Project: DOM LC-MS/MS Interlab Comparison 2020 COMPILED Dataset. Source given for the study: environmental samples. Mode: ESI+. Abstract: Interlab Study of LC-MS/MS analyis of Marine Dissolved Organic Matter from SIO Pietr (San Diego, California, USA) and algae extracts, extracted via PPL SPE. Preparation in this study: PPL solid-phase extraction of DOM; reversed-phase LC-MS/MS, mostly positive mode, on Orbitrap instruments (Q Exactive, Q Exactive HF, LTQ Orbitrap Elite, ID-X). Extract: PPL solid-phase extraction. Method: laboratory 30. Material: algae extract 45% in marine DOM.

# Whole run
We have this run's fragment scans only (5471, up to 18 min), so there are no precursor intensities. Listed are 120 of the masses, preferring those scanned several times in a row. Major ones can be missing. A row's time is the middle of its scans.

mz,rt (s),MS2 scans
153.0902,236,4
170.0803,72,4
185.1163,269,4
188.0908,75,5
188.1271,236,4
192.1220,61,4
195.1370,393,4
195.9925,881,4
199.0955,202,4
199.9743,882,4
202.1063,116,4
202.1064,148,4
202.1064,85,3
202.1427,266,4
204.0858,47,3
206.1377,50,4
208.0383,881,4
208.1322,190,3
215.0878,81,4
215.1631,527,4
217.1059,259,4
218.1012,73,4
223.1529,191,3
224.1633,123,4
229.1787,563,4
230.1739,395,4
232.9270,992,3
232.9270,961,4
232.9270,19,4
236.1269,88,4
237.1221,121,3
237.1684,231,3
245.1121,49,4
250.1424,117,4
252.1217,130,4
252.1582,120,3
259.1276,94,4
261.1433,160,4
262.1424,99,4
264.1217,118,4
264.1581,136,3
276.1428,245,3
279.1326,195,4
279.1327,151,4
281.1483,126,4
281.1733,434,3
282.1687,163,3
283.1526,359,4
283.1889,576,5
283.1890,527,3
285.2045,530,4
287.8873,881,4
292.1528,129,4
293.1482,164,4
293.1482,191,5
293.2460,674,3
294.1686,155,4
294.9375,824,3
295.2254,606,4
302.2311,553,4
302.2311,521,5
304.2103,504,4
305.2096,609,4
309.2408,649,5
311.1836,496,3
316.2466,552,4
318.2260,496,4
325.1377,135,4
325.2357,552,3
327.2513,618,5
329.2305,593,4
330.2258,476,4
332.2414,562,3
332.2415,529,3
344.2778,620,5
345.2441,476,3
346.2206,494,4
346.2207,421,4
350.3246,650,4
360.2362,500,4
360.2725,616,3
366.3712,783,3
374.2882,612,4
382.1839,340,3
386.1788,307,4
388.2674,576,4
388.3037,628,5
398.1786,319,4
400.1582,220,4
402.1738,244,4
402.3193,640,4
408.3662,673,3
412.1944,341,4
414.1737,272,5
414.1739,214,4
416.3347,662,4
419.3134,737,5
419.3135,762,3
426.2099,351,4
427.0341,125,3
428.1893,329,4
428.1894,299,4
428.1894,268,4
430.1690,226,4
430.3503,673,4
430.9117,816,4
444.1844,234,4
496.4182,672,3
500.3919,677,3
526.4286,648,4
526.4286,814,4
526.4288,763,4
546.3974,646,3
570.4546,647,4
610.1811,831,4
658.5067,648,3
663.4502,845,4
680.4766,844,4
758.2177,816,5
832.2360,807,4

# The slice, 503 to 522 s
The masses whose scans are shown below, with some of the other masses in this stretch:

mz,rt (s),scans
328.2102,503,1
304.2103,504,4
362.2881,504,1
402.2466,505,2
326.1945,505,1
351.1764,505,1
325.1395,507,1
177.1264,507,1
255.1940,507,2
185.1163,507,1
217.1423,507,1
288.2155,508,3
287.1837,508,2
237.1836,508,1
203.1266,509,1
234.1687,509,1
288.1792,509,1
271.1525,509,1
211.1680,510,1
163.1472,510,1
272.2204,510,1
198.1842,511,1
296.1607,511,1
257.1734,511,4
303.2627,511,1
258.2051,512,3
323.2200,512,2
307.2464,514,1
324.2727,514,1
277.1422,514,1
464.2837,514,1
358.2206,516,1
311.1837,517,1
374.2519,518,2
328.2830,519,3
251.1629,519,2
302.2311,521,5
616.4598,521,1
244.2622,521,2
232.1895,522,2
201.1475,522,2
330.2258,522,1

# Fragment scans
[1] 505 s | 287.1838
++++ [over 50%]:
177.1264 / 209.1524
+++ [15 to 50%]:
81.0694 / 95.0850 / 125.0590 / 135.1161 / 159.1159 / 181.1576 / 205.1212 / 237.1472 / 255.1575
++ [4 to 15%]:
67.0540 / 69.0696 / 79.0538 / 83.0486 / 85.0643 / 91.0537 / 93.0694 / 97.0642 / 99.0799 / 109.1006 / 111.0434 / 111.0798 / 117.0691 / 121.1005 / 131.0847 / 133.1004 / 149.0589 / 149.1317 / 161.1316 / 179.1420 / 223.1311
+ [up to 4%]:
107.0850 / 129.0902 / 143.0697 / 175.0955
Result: Ion C15H27O5+, likely [M+H]+ of C15H26O5; structure open. (p = 0.96).
Peaks: 67.0540 = C5H7+ | 69.0696 = C5H9+ | 79.0538 = C6H7+ | 81.0694 = C6H9+ | 83.0486 = C5H7O+ | 85.0643 = C5H9O+ | 91.0537 = C7H7+ | 93.0694 = C7H9+ | 95.0850 = C7H11+ | 97.0642 = C6H9O+ | 99.0799 = C6H11O+ | 109.1006 = C8H13+ | 111.0434 = C6H7O2+ | 111.0798 = C7H11O+ | 117.0691 = C9H9+ | 121.1005 = C9H13+ | 125.0590 = C7H9O2+ | 131.0847 = C10H11+ | 133.1004 = C10H13+ | 135.1161 = C10H15+ | 149.0589 = C9H9O2+ | 149.1317 = C11H17+ | 159.1159 = C12H15+ | 161.1316 = C12H17+ | 177.1264 = C12H17O+ | 179.1420 = C12H19O+ | 181.1576 = C12H21O+ | 205.1212 = C13H17O2+ | 209.1524 = C13H21O2+ | 223.1311 = C13H19O3+ | 237.1472 = C14H21O3+ | 255.1575 = C14H23O4+

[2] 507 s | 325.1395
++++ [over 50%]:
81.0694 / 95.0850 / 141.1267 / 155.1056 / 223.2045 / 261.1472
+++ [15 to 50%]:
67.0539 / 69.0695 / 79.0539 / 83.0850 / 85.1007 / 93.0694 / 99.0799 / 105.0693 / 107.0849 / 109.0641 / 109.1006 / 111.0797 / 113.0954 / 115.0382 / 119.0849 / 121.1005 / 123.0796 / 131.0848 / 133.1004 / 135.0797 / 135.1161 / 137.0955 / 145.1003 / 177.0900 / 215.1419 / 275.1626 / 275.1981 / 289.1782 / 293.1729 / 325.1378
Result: Elutes with scan 1, and together they fit one molecule, C15H26O5, as [M+H]+ there and [M+K]+ here. The ion is then C15H26KO5+.
Peaks: 67.0539 = C5H7+ | 69.0695 = C5H9+ | 79.0539 = C6H7+ | 81.0694 = C6H9+ | 83.0850 = C6H11+ | 85.1007 = C6H13+ | 93.0694 = C7H9+ | 95.0850 = C7H11+ | 99.0799 = C6H11O+ | 105.0693 = C8H9+ | 107.0849 = C8H11+ | 109.0641 = C7H9O+ | 109.1006 = C8H13+ | 111.0797 = C7H11O+ | 113.0954 = C7H13O+ | 115.0382 = C5H7O3+ | 119.0849 = C9H11+ | 121.1005 = C9H13+ | 123.0796 = C8H11O+ | 131.0848 = C10H11+ | 133.1004 = C10H13+ | 135.0797 = C9H11O+ | 135.1161 = C10H15+ | 137.0955 = C9H13O+ | 141.1267 = C9H17O+ | 145.1003 = C11H13+ | 155.1056 = C9H15O2+ | 177.0900 = C11H13O2+ | 215.1419 = C15H19O+ | 325.1378 = precursor

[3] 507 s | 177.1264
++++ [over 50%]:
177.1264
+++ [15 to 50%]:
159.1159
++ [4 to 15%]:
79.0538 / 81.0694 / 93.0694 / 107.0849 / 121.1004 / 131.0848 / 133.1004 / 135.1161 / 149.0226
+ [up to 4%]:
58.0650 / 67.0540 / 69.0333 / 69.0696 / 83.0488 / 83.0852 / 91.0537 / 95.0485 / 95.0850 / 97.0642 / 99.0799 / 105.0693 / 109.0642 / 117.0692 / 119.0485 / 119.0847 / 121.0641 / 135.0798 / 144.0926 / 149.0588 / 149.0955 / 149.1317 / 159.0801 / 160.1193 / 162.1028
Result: Ion formula C12H17O+; adduct and structure open. (p = 1.00).
Peaks: 67.0540 = C5H7+ | 69.0696 = C5H9+ | 79.0538 = C6H7+ | 81.0694 = C6H9+ | 83.0488 = C5H7O+ | 83.0852 = C6H11+ | 91.0537 = C7H7+ | 93.0694 = C7H9+ | 95.0485 = C6H7O+ | 95.0850 = C7H11+ | 97.0642 = C6H9O+ | 99.0799 = C6H11O+ | 105.0693 = C8H9+ | 107.0849 = C8H11+ | 109.0642 = C7H9O+ | 117.0692 = C9H9+ | 119.0485 = C8H7O+ | 119.0847 = C9H11+ | 121.0641 = C8H9O+ | 121.1004 = C9H13+ | 131.0848 = C10H11+ | 133.1004 = C10H13+ | 135.0798 = C9H11O+ | 135.1161 = C10H15+ | 149.0955 = C10H13O+ | 149.1317 = C11H17+ | 159.1159 = C12H15+ | 177.1264 = precursor

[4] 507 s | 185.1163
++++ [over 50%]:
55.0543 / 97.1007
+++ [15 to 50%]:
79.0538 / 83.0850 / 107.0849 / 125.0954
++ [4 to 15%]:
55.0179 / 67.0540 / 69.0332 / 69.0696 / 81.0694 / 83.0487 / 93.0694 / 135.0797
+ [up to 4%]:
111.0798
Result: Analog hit: Azelaic acid | O=C(O)CCCCCCCC(=O)O | [M+H-H2O]+ | delta +14.0157 | +CH2. That gives C10H17O3+. Most simply one more CH2 (methylated form or homolog), position undetermined. Treat the relationship as a lead only.
Peaks: 55.0179 = C3H3O+ | 55.0543 = C4H7+ | 67.0540 = C5H7+ | 69.0332 = C4H5O+ | 69.0696 = C5H9+ | 79.0538 = C6H7+ | 81.0694 = C6H9+ | 83.0487 = C5H7O+ | 83.0850 = C6H11+ | 93.0694 = C7H9+ | 97.1007 = C7H13+ | 107.0849 = C8H11+ | 111.0798 = C7H11O+ | 125.0954 = C8H13O+ | 135.0797 = C9H11O+

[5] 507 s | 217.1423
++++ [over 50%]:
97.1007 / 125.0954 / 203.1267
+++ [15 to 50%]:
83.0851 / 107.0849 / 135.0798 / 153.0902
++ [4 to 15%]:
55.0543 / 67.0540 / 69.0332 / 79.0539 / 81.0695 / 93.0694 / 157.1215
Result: [M+H]+ of C11H20O4, probably Dimethyl azelate, COC(=O)CCCCCCCC(=O)OC. (p = 0.71). Likely class: Fatty Acyls.
Peaks: 55.0543 = C4H7+ | 67.0540 = C5H7+ | 69.0332 = C4H5O+ | 79.0539 = C6H7+ | 81.0695 = C6H9+ | 83.0851 = C6H11+ | 93.0694 = C7H9+ | 97.1007 = C7H13+ | 107.0849 = C8H11+ | 125.0954 = C8H13O+ | 135.0798 = C9H11O+ | 153.0902 = C9H13O2+ | 157.1215 = C9H17O2+ (*CCCCCCCC(=O)OC) | 203.1267 = C10H19O4+
Candidates for C11H20O4 [M+H]+, with the chance of each: Dimethyl azelate, COC(=O)CCCCCCCC(=O)OC 0.71 | 10-Methoxy-10-oxodecanoic acid, COC(=O)CCCCCCCCC(=O)O 0.04 | not listed 0.25

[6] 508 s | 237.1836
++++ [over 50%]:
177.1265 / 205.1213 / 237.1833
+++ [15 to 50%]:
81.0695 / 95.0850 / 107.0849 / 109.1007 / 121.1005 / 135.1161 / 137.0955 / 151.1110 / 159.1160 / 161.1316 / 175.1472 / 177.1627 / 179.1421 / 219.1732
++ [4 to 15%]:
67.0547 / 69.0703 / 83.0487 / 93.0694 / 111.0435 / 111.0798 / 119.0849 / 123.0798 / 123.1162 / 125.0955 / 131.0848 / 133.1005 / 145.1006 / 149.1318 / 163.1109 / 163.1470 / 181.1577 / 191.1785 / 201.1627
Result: Ion formula C15H25O2+; adduct and structure open. (p = 1.00). Likely class: Prenol lipids.
Peaks: 67.0547 = C5H7+ | 69.0703 = C5H9+ | 81.0695 = C6H9+ | 83.0487 = C5H7O+ | 93.0694 = C7H9+ | 95.0850 = C7H11+ | 107.0849 = C8H11+ | 109.1007 = C8H13+ | 111.0435 = C6H7O2+ | 111.0798 = C7H11O+ | 119.0849 = C9H11+ | 121.1005 = C9H13+ | 123.0798 = C8H11O+ | 123.1162 = C9H15+ | 125.0955 = C8H13O+ | 133.1005 = C10H13+ | 135.1161 = C10H15+ | 137.0955 = C9H13O+ | 149.1318 = C11H17+ | 151.1110 = C10H15O+ | 159.1160 = C12H15+ | 161.1316 = C12H17+ | 163.1109 = C11H15O+ | 163.1470 = C12H19+ | 175.1472 = C13H19+ | 177.1265 = C12H17O+ | 177.1627 = C13H21+ | 179.1421 = C12H19O+ | 181.1577 = C12H21O+ | 191.1785 = C14H23+ | 201.1627 = C15H21+ | 219.1732 = C15H23O+ | 237.1833 = precursor

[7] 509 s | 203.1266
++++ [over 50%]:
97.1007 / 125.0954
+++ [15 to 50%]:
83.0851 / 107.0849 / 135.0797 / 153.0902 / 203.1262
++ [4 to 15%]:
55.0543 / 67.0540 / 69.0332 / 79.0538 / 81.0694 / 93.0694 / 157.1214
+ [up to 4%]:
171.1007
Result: Ion formula C10H19O4+; adduct and structure open. Possibly formed in the source. (p = 1.00).
Peaks: 55.0543 = C4H7+ | 67.0540 = C5H7+ | 69.0332 = C4H5O+ | 79.0538 = C6H7+ | 81.0694 = C6H9+ | 83.0851 = C6H11+ | 93.0694 = C7H9+ | 97.1007 = C7H13+ | 107.0849 = C8H11+ | 125.0954 = C8H13O+ | 135.0797 = C9H11O+ | 153.0902 = C9H13O2+ | 157.1214 = C9H17O2+ | 203.1262 = precursor

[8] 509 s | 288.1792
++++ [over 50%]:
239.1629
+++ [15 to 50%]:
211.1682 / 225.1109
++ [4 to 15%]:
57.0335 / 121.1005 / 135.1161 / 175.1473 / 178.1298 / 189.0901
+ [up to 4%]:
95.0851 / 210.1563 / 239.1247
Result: Best ion formula, uncertain: C14H26NO5+.

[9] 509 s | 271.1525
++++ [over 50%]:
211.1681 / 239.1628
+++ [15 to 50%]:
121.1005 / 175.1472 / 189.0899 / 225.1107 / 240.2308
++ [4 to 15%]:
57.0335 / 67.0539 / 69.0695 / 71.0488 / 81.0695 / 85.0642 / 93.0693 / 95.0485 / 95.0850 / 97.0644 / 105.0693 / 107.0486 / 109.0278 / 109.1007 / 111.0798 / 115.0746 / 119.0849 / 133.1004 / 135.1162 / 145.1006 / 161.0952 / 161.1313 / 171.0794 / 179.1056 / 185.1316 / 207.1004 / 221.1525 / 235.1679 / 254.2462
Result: Ion C14H23O5+, likely [M+H]+ of C14H22O5; structure open. (p = 0.89).
Peaks: 57.0335 = C3H5O+ | 67.0539 = C5H7+ | 69.0695 = C5H9+ | 71.0488 = C4H7O+ | 81.0695 = C6H9+ | 85.0642 = C5H9O+ | 93.0693 = C7H9+ | 95.0485 = C6H7O+ | 95.0850 = C7H11+ | 97.0644 = C6H9O+ | 105.0693 = C8H9+ | 107.0486 = C7H7O+ | 109.0278 = C6H5O2+ | 109.1007 = C8H13+ | 111.0798 = C7H11O+ | 115.0746 = C6H11O2+ | 119.0849 = C9H11+ | 121.1005 = C9H13+ | 133.1004 = C10H13+ | 135.1162 = C10H15+ | 145.1006 = C11H13+ | 161.0952 = C11H13O+ | 161.1313 = C12H17+ | 171.0794 = C12H11O+ | 175.1472 = C13H19+ | 179.1056 = C11H15O2+ | 189.0899 = C12H13O2+ | 207.1004 = C12H15O3+ | 225.1107 = C12H17O4+

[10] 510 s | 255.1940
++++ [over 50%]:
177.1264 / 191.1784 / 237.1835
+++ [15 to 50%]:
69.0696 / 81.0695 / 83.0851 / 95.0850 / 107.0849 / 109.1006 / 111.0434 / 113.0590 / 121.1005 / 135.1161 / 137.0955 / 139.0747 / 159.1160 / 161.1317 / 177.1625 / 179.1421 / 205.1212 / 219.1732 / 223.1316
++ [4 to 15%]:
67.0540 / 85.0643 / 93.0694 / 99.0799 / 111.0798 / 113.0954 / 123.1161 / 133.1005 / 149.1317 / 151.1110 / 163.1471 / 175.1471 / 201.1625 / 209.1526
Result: Ion formula C15H27O3+; adduct and structure open. (p = 1.00).
Peaks: 67.0540 = C5H7+ | 69.0696 = C5H9+ | 81.0695 = C6H9+ | 83.0851 = C6H11+ | 85.0643 = C5H9O+ | 93.0694 = C7H9+ | 95.0850 = C7H11+ | 99.0799 = C6H11O+ | 107.0849 = C8H11+ | 109.1006 = C8H13+ | 111.0434 = C6H7O2+ | 111.0798 = C7H11O+ | 113.0590 = C6H9O2+ | 113.0954 = C7H13O+ | 121.1005 = C9H13+ | 123.1161 = C9H15+ | 133.1005 = C10H13+ | 135.1161 = C10H15+ | 137.0955 = C9H13O+ | 139.0747 = C8H11O2+ | 149.1317 = C11H17+ | 151.1110 = C10H15O+ | 159.1160 = C12H15+ | 161.1317 = C12H17+ | 163.1471 = C12H19+ | 175.1471 = C13H19+ | 177.1264 = C12H17O+ | 177.1625 = C13H21+ | 179.1421 = C12H19O+ | 191.1784 = C14H23+ | 201.1625 = C15H21+ | 209.1526 = C13H21O2+ | 219.1732 = C15H23O+ | 237.1835 = C15H25O2+

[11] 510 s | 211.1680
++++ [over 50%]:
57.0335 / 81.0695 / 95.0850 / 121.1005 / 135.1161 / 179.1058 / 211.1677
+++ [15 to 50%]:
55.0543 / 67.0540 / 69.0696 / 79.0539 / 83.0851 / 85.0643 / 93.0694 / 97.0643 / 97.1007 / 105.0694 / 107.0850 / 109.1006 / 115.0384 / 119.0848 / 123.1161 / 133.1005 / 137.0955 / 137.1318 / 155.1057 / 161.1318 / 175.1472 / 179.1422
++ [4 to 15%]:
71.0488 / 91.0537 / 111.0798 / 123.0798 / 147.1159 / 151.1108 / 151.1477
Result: Ion formula C13H23O2+; adduct and structure open. (p = 1.00).
Peaks: 55.0543 = C4H7+ | 57.0335 = C3H5O+ | 67.0540 = C5H7+ | 69.0696 = C5H9+ | 71.0488 = C4H7O+ | 79.0539 = C6H7+ | 81.0695 = C6H9+ | 83.0851 = C6H11+ | 85.0643 = C5H9O+ | 91.0537 = C7H7+ | 93.0694 = C7H9+ | 95.0850 = C7H11+ | 97.0643 = C6H9O+ | 97.1007 = C7H13+ | 105.0694 = C8H9+ | 107.0850 = C8H11+ | 109.1006 = C8H13+ | 111.0798 = C7H11O+ | 121.1005 = C9H13+ | 123.0798 = C8H11O+ | 123.1161 = C9H15+ | 133.1005 = C10H13+ | 135.1161 = C10H15+ | 137.0955 = C9H13O+ | 137.1318 = C10H17+ | 147.1159 = C11H15+ | 151.1108 = C10H15O+ | 151.1477 = C11H19+ | 155.1057 = C9H15O2+ | 161.1318 = C12H17+ | 175.1472 = C13H19+ | 179.1422 = C12H19O+ | 211.1677 = precursor

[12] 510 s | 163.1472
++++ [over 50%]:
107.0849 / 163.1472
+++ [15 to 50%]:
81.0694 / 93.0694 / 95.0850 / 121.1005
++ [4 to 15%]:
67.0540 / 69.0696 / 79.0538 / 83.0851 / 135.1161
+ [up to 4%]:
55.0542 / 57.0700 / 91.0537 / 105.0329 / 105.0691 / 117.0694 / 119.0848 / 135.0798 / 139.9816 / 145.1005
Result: Ion formula C12H19+; adduct and structure open. Possibly formed in the source. (p = 1.00).
Peaks: 55.0542 = C4H7+ | 67.0540 = C5H7+ | 69.0696 = C5H9+ | 79.0538 = C6H7+ | 81.0694 = C6H9+ | 83.0851 = C6H11+ | 91.0537 = C7H7+ | 93.0694 = C7H9+ | 95.0850 = C7H11+ | 107.0849 = C8H11+ | 121.1005 = C9H13+ | 135.1161 = C10H15+ | 163.1472 = precursor

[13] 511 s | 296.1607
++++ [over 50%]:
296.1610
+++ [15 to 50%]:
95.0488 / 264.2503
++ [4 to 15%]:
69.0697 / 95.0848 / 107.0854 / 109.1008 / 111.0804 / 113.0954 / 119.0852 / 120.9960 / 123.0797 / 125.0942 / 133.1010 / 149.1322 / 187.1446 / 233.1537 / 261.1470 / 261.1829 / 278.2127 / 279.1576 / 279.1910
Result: Best ion formula, uncertain: C13H27ClNO4+. This ion alone may not settle the call. (p = 0.76).
Peaks: 69.0697 = C5H9+ | 95.0488 = C6H7O+ | 95.0848 = C7H11+ | 107.0854 = C8H11+ | 109.1008 = C8H13+ | 111.0804 = C7H11O+ | 113.0954 = C7H13O+ | 119.0852 = C9H11+ | 123.0797 = C8H11O+ | 133.1010 = C10H13+ | 149.1322 = C11H17+ | 296.1610 = precursor

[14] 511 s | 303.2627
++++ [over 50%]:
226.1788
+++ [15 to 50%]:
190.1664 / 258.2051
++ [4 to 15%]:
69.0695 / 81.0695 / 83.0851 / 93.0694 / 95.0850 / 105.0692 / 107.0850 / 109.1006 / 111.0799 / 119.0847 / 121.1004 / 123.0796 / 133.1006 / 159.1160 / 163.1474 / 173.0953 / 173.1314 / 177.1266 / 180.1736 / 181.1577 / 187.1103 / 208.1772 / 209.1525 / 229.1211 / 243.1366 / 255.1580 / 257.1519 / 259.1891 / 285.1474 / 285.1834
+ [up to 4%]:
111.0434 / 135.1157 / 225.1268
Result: Mass differences fit C2H7N to 258.2051. Fragments with one fitting formula: 95.0850 C7H11+, 93.0694 C7H9+, 81.0695 C6H9+. Candidate ion formulas, none certain: C16H35N2O3+ 0.22. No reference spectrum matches.

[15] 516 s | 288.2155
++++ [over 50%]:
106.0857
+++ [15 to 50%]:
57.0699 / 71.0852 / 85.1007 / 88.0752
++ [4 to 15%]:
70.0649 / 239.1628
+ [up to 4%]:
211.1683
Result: Ion formula C15H30NO4+; adduct and structure open. A better scan would help confirm this. (p = 0.98).
Peaks: 57.0699 = C4H9+ | 71.0852 = C5H11+ | 85.1007 = C6H13+ | 239.1628 = C14H23O3+

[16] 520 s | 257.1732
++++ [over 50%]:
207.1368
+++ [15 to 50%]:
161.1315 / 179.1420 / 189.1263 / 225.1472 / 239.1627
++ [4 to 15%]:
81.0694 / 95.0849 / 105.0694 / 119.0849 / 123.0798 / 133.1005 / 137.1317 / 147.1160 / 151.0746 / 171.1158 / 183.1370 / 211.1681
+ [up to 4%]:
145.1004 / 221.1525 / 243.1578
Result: Ion formula C14H25O4+; adduct and structure open. (p = 1.00).
Peaks: 81.0694 = C6H9+ | 95.0849 = C7H11+ | 105.0694 = C8H9+ | 119.0849 = C9H11+ | 123.0798 = C8H11O+ | 133.1005 = C10H13+ | 137.1317 = C10H17+ | 147.1160 = C11H15+ | 161.1315 = C12H17+ | 171.1158 = C13H15+ | 179.1420 = C12H19O+ | 183.1370 = C11H19O2+ | 189.1263 = C13H17O+ | 207.1368 = C13H19O2+ | 211.1681 = C13H23O2+ | 225.1472 = C13H21O3+ | 239.1627 = C14H23O3+

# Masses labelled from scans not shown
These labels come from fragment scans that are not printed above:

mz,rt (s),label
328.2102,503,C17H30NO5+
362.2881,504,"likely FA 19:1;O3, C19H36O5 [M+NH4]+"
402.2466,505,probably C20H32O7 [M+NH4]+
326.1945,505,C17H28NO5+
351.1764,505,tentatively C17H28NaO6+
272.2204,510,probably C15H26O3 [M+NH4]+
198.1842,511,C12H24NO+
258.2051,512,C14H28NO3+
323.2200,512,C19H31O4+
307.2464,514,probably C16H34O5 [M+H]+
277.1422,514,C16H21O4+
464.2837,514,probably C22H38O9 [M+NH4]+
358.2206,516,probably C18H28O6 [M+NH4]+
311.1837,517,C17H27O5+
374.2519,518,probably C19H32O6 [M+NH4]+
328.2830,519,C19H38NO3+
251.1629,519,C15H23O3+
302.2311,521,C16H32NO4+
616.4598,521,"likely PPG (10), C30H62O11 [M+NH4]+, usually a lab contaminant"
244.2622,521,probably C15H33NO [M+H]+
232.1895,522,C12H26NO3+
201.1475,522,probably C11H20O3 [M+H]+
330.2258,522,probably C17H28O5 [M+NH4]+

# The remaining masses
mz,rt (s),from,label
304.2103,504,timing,probably [M+NH4]+ of the molecule that gives 287.1837 (C15H26O5)
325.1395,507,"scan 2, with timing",probably [M+K]+ of the molecule that gives 287.1837 (C15H26O5)
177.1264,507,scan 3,C12H17O+
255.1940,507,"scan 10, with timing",probably [M+H]+ of the molecule that gives 272.2204 (C15H26O3)
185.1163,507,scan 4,C10H17O3+
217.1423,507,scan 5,"likely Dimethyl azelate, C11H20O4 [M+H]+"
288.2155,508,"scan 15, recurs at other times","probably C15H30NO4+ (perhaps background, or a peak's tail)"
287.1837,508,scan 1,probably C15H26O5 [M+H]+
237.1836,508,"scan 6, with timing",probably [M+H-H2O]+ of the molecule that gives 272.2204 (C15H26O3)
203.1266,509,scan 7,C10H19O4+
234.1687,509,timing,probably [M+NH4]+ of the molecule that gives 217.1423 (likely Dimethyl azelate)
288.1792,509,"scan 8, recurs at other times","tentatively C14H26NO5+ (perhaps background, or a peak's tail)"
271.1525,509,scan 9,probably C14H22O5 [M+H]+
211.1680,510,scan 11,C13H23O2+
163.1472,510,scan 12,C12H19+
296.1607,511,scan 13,tentatively C13H27ClNO4+
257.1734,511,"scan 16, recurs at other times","C14H25O4+ (perhaps background, or a peak's tail)"
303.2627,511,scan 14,unknown
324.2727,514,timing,probably [M+NH4]+ of the molecule that gives 307.2464 (C16H34O5)

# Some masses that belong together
- At 507 s, 2 masses probably come from one molecule, likely Dimethyl azelate (C11H20O4): 217.1423 [M+H]+ and 234.1687 [M+NH4]+.
- At 508 s, 3 masses probably come from one molecule, C15H26O5: 287.1837 [M+H]+, 304.2103 [M+NH4]+ and 325.1395 [M+K]+.
- At 510 s, 3 masses probably come from one molecule, C15H26O3: 272.2204 [M+NH4]+, 255.1940 [M+H]+ and 237.1836 [M+H-H2O]+.
- At 514 s, 2 masses probably come from one molecule, C16H34O5: 307.2464 [M+H]+ and 324.2727 [M+NH4]+.